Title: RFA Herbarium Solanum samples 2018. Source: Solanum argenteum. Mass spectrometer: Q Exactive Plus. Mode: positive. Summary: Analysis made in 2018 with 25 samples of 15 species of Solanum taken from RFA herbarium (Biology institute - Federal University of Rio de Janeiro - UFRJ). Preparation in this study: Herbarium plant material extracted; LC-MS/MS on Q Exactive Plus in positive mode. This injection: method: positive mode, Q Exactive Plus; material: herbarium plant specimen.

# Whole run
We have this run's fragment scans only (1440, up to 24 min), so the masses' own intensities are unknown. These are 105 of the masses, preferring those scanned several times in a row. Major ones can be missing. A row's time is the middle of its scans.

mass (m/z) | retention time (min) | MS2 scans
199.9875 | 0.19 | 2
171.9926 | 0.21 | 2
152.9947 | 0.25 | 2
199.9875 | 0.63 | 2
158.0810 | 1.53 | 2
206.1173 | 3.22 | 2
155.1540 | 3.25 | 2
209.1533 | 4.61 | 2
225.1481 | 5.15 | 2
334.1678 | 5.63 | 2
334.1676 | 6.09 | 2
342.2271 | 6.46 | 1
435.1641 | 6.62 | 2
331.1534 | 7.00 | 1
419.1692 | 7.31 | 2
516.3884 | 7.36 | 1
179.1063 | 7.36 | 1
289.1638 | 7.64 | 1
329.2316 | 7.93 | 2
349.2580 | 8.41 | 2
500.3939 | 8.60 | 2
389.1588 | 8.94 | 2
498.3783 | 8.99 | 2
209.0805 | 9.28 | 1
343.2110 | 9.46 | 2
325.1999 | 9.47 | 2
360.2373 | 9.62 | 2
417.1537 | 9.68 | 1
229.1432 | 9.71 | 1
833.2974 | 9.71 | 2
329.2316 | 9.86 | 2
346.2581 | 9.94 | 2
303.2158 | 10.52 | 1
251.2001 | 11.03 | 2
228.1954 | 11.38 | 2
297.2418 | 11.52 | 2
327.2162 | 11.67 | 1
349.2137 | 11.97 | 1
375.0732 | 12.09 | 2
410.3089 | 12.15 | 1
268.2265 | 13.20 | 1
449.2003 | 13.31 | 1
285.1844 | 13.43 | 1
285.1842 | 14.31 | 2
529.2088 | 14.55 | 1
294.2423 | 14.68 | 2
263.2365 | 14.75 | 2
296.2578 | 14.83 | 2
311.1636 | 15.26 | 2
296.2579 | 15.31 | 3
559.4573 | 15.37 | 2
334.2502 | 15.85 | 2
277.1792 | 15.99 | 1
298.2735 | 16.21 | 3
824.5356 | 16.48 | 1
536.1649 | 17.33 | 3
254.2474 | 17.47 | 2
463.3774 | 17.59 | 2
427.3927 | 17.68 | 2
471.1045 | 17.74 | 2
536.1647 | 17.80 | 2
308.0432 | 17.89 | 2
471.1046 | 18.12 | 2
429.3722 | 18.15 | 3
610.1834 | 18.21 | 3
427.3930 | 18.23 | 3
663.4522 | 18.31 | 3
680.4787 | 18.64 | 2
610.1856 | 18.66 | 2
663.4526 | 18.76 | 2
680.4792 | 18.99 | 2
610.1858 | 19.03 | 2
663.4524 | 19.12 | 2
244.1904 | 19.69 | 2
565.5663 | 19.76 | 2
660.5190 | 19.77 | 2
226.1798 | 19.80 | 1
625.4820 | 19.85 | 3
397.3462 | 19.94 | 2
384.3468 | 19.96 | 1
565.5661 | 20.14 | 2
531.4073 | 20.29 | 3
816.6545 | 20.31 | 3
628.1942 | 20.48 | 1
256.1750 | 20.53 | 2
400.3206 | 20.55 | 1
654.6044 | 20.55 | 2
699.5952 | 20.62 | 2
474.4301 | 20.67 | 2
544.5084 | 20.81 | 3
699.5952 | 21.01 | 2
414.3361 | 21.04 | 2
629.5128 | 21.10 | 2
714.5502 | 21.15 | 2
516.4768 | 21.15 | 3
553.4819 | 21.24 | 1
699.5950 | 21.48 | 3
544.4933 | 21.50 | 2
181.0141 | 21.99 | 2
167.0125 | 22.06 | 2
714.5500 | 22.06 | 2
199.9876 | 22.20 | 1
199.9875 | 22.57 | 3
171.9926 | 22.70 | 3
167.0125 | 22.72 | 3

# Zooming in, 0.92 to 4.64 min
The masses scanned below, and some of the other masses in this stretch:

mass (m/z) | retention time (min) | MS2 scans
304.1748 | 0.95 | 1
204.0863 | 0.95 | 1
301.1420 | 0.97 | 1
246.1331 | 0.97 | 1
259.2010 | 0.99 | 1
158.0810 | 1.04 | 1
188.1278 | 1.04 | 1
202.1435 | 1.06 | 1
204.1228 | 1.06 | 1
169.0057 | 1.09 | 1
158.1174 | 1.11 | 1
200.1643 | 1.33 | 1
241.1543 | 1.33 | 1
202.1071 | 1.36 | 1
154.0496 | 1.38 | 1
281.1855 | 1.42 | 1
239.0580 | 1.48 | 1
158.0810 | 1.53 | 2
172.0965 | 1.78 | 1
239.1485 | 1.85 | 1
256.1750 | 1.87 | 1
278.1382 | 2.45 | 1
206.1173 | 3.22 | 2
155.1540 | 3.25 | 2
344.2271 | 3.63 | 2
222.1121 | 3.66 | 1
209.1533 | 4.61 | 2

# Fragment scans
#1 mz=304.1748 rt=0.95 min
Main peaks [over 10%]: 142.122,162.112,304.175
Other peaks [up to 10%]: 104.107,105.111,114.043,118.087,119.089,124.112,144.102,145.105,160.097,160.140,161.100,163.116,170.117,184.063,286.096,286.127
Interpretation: Neutral losses: C6H10O5 to 142.122, C6H12O6 to 124.112. Low-mass fragments fit 170.117 C9H16NO2+, 162.112 C7H16NO3+, 160.097 C7H14NO3+, 144.102 C7H14NO2+, 142.122 C8H16NO+, 124.112 C8H14N+, 104.107 C5H14NO+.

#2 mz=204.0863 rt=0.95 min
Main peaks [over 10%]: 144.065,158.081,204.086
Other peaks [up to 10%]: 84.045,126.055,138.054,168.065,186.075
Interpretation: Ion formula C8H14NO5+; adduct and structure open.
Peak assignments: 144.065: C6H10NO3+ loss of C2H4O2; 158.081: C7H12NO3+ loss of CH2O2; 204.086: C8H14NO5+ (precursor)

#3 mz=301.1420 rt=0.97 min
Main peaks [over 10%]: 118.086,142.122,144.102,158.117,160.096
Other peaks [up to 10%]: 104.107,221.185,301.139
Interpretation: Candidate ion formulas, none certain: C12H22N4O3P+, score 0.10. Low-mass fragments fit 158.117 C8H16NO2+, 144.102 C7H14NO2+, 142.122 C8H16NO+, 118.086 C5H12NO2+, 104.107 C5H14NO+.

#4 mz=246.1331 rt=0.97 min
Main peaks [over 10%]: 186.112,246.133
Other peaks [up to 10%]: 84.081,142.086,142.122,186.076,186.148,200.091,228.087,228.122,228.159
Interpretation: [M+H]+ of C11H19NO5; best candidate, uncertain: CC(=O)CC(C)NC(C(=O)O)C(C)OC(C)=O.
Structure candidates for C11H19NO5 [M+H]+, most likely first: CC(=O)CC(C)NC(C(=O)O)C(C)OC(C)=O: 59%; not listed: 41%
Peak assignments: 84.081: C5H10N+ loss of C6H10O5; 142.086: C7H12NO2+ loss of C4H8O3; 142.122: C8H16NO+ loss of C3H4O4; 186.076: C8H12NO4+ loss of C3H8O; 186.112: C9H16NO3+ loss of C2H4O2; 200.091: C9H14NO4+ loss of C2H6O; 228.122: C11H18NO4+ loss of H2O; 246.133: C11H20NO5+ (precursor)

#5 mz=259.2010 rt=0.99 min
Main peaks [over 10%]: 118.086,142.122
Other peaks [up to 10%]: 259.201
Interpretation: Likely formula C13H26N2O3 ([M+H]+, ion C13H27N2O3+).
Peak assignments: 118.086: C5H12NO2+ loss of C8H15NO; 142.122: C8H16NO+ loss of C5H11NO2; 259.201: C13H27N2O3+ (precursor)

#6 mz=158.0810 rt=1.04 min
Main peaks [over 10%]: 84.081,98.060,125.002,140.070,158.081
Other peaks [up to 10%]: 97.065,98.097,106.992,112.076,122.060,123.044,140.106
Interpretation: Ion formula C7H12NO3+; adduct and structure open.
Structure candidates for C7H11NO3 [M+H]+, most likely first: 3-(5-oxopyrrolidin-2-yl)propanoic acid, O=C(O)CCC1CCC(=O)N1: 28%; 2-methyl-6-oxopiperidine-3-carboxylic acid, CC1NC(=O)CCC1C(=O)O: 4%; not listed: 68%
Peak assignments: 84.081: C5H10N+ loss of C2H2O3; 98.060: C5H8NO+ loss of C2H4O2; 112.076: C6H10NO+ loss of CH2O2; 122.060: C7H8NO+ loss of 2 H2O; 123.044: C7H7O2+ loss of H2O + NH3; 140.070: C7H10NO2+ loss of H2O; 158.081: C7H12NO3+ (precursor)

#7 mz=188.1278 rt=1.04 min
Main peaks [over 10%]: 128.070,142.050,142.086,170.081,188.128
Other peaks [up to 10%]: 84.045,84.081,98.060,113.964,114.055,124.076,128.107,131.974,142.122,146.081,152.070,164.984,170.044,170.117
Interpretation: Likely formula C9H17NO3 ([M+H]+, ion C9H18NO3+). Class: Carboxylic acids and derivatives.
Structure candidates for C9H17NO3 [M+H]+, most likely first: 1-(3-hydroxybutyl)pyrrolidine-2-carboxylic acid, CC(O)CCN1CCCC1C(=O)O: 18%; 1-(2-hydroxybutyl)pyrrolidine-2-carboxylic acid, CCC(O)CN1CCCC1C(=O)O: 16%; CC(O)C(NC1CCCC1)C(=O)O: 5%; not listed: 61%
Peak assignments: 84.045: C4H6NO+ loss of C5H12O2; 84.081: C5H10N+ loss of C4H8O3; 98.060: C5H8NO+ loss of C4H10O2; 114.055: C5H8NO2+ loss of C4H10O; 124.076: C7H10NO+; 128.070: C6H10NO2+ loss of C3H8O; 142.086: C7H12NO2+ loss of C2H6O; 142.122: C8H16NO+ loss of CH2O2; 170.117: C9H16NO2+ loss of H2O; 188.128: C9H18NO3+ (precursor)

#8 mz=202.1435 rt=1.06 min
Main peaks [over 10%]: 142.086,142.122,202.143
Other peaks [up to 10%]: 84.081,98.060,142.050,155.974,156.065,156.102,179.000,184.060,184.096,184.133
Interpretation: Likely formula C10H19NO3 ([M+H]+, ion C10H20NO3+).
Peak assignments: 84.081: C5H10N+ loss of C5H10O3; 98.060: C5H8NO+ loss of C5H12O2; 142.086: C7H12NO2+ loss of C3H8O; 142.122: C8H16NO+ loss of C2H4O2; 156.102: C8H14NO2+ loss of C2H6O; 184.133: C10H18NO2+ loss of H2O; 202.143: C10H20NO3+ (precursor)

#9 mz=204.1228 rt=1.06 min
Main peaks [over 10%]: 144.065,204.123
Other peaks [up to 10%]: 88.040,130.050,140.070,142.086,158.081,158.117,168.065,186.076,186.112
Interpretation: Ion formula C9H18NO4+; adduct and structure open.
Peak assignments: 144.065: C6H10NO3+ loss of C3H8O; 158.081: C7H12NO3+ loss of C2H6O; 158.117: C8H16NO2+ loss of CH2O2; 186.112: C9H16NO3+ loss of H2O; 204.123: C9H18NO4+ (precursor)

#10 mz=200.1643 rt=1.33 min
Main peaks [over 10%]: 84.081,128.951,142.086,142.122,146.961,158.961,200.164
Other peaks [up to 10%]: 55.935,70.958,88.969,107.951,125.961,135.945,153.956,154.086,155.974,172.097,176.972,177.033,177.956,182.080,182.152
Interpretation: Low-mass fragments fit 142.122 C8H16NO+, 142.086 C7H12NO2+, 84.081 C5H10N+.

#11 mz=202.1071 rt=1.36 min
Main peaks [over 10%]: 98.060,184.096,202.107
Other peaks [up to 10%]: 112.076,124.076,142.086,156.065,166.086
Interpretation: Ion formula C9H16NO4+; adduct and structure open.
Peak assignments: 98.060: C5H8NO+ loss of C4H8O3; 124.076: C7H10NO+ loss of C2H6O3; 166.086: C9H12NO2+ loss of 2 H2O; 184.096: C9H14NO3+ loss of H2O; 202.107: C9H16NO4+ (precursor)

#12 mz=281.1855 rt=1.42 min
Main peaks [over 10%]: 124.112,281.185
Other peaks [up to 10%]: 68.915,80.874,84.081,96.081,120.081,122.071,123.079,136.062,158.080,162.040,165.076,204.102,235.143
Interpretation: Best ion formula, uncertain: C15H25N2O3+.
Peak assignments: 84.081: C5H10N+ loss of C10H15NO3; 96.081: C6H10N+ loss of C9H15NO3; 120.081: C8H10N+ loss of C7H15NO3; 124.112: C8H14N+ loss of C7H11NO3; 281.185: C15H25N2O3+ (precursor)

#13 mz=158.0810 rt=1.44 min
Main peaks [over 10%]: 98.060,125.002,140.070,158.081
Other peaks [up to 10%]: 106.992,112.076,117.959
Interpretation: Likely formula C7H11NO3 ([M+H]+, ion C7H12NO3+).
Peak assignments: 98.060: C5H8NO+ loss of C2H4O2; 140.070: C7H10NO2+ loss of H2O; 158.081: C7H12NO3+ (precursor)

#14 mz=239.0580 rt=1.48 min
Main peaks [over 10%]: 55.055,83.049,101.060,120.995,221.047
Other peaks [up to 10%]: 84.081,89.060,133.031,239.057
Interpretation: Likely formula C8H14O6S ([M+H]+, ion C8H15O6S+).
Peak assignments: 55.055: C4H7+ loss of C4H8O6S; 83.049: C5H7O+ loss of C3H8O5S; 101.060: C5H9O2+ loss of C3H6O4S; 120.995: C3H5O3S+ loss of C5H10O3; 133.031: C5H9O2S+ loss of C3H6O4; 221.047: C8H13O5S+ loss of H2O; 239.057: C8H15O6S+ (precursor)

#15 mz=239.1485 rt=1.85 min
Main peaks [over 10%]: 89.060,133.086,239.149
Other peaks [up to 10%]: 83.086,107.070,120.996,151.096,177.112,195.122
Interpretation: Ion formula C10H23O6+; adduct and structure open.
Peak assignments: 83.086: C6H11+; 89.060: C4H9O2+ loss of C6H14O4; 133.086: C6H13O3+ loss of C4H10O3; 177.112: C8H17O4+ loss of C2H6O2; 239.149: C10H23O6+ (precursor)

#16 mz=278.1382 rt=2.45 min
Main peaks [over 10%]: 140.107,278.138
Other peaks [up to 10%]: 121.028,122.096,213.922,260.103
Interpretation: Likely formula C15H19NO4 ([M+H]+, ion C15H20NO4+). Class: Benzene and substituted derivatives.
Peak assignments: 121.028: C7H5O2+ loss of C8H15NO2; 122.096: C8H12N+ loss of C7H8O4; 140.107: C8H14NO+ loss of C7H6O3; 278.138: C15H20NO4+ (precursor)

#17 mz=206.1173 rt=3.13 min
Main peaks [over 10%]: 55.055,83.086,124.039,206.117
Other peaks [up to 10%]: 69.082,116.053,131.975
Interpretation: Ion formula C12H16NO2+; adduct and structure open.
Peak assignments: 55.055: C4H7+ loss of C8H9NO2; 83.086: C6H11+ loss of C6H5NO2; 124.039: C6H6NO2+ loss of C6H10; 206.117: C12H16NO2+ (precursor)

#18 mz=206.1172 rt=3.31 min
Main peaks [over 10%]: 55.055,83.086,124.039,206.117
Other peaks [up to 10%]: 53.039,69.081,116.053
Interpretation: Ion formula C12H16NO2+; adduct and structure open.
Peak assignments: 55.055: C4H7+ loss of C8H9NO2; 83.086: C6H11+ loss of C6H5NO2; 124.039: C6H6NO2+ loss of C6H10; 206.117: C12H16NO2+ (precursor)

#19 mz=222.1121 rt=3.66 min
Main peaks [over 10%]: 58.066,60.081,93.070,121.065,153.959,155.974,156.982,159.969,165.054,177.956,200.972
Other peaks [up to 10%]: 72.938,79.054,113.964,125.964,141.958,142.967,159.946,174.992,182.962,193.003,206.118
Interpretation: Likely formula C12H15NO3 ([M+H]+, ion C12H16NO3+). Much of the strong signal is not assigned to this ion.

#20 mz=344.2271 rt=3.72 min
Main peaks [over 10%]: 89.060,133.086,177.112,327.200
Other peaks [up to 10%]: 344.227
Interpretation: heptaethylene glycol, OCCOCCOCCOCCOCCOCCOCCO; C14H30O8, [M+NH4]+. No standard was run.
Structure candidates for C14H30O8 [M+NH4]+, most likely first: heptaethylene glycol, OCCOCCOCCOCCOCCOCCOCCO: 94%; not listed: 6%
Peak assignments: 89.060: C4H9O2+ (piece *CCOCCO); 133.086: C6H13O3+ (piece *CCOCCOCCO); 177.112: C8H17O4+ (piece *CCOCCOCCOCCO); 327.200: C14H31O8+ loss of NH3; 344.227: C14H34NO8+ (precursor)

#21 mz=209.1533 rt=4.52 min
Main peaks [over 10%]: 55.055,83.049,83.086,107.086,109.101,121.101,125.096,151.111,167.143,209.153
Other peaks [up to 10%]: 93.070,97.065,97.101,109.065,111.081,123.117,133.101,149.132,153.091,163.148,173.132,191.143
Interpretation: Ion formula C13H21O2+; adduct and structure open.
Peak assignments: 55.055: C4H7+ loss of C9H14O2; 83.049: C5H7O+ loss of C8H14O; 83.086: C6H11+ loss of C7H10O2; 93.070: C7H9+ loss of C6H12O2; 97.065: C6H9O+ loss of C7H12O; 97.101: C7H13+ loss of C6H8O2; 107.086: C8H11+ loss of C5H10O2; 109.065: C7H9O+ loss of C6H12O; 109.101: C8H13+ loss of C5H8O2; 111.081: C7H11O+ loss of C6H10O; 121.101: C9H13+ loss of C4H8O2; 123.117: C9H15+ loss of C4H6O2; 125.096: C8H13O+ loss of C5H8O; 133.101: C10H13+ loss of C3H8O2; 149.132: C11H17+ loss of C2H4O2; 151.111: C10H15O+ loss of C3H6O; 153.091: C9H13O2+ loss of C4H8; 163.148: C12H19+ loss of CH2O2; 167.143: C11H19O+ loss of C2H2O; 173.132: C13H17+ loss of 2 H2O; 191.143: C13H19O+ loss of H2O; 209.153: C13H21O2+ (precursor)

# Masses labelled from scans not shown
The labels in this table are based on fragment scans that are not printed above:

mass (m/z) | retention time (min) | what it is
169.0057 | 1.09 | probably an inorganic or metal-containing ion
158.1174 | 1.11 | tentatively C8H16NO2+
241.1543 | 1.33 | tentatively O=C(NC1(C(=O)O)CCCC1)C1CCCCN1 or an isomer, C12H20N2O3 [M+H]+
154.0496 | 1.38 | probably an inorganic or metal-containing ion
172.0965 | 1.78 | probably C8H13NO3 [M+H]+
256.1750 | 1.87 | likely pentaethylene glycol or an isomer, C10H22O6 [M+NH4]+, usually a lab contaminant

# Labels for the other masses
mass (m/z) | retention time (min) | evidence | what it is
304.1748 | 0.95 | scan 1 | unlabelled
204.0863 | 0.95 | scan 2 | C8H14NO5+
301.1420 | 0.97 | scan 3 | unlabelled
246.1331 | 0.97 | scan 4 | tentatively CC(=O)CC(C)NC(C(=O)O)C(C)OC(C)=O, C11H19NO5 [M+H]+
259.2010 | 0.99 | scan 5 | probably C13H26N2O3 [M+H]+
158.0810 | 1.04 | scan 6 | C7H12NO3+
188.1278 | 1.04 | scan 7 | probably C9H17NO3 [M+H]+
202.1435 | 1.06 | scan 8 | probably C10H19NO3 [M+H]+
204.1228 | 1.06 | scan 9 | C9H18NO4+
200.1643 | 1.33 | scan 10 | unlabelled
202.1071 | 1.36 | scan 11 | C9H16NO4+
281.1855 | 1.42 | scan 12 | tentatively C15H25N2O3+
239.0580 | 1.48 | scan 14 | probably C8H14O6S [M+H]+
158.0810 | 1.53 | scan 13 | probably C7H11NO3 [M+H]+
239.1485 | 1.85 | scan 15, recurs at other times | C10H23O6+ (perhaps background, or a peak's tail)
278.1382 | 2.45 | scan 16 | probably C15H19NO4 [M+H]+
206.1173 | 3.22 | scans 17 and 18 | C12H16NO2+
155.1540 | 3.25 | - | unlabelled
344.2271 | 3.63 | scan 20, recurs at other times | heptaethylene glycol, C14H30O8 [M+NH4]+, usually a lab contaminant (perhaps background, or a peak's tail)
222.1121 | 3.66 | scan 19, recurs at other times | probably C12H15NO3 [M+H]+ (the spectrum may be mixed) (perhaps background, or a peak's tail)
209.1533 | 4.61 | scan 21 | C13H21O2+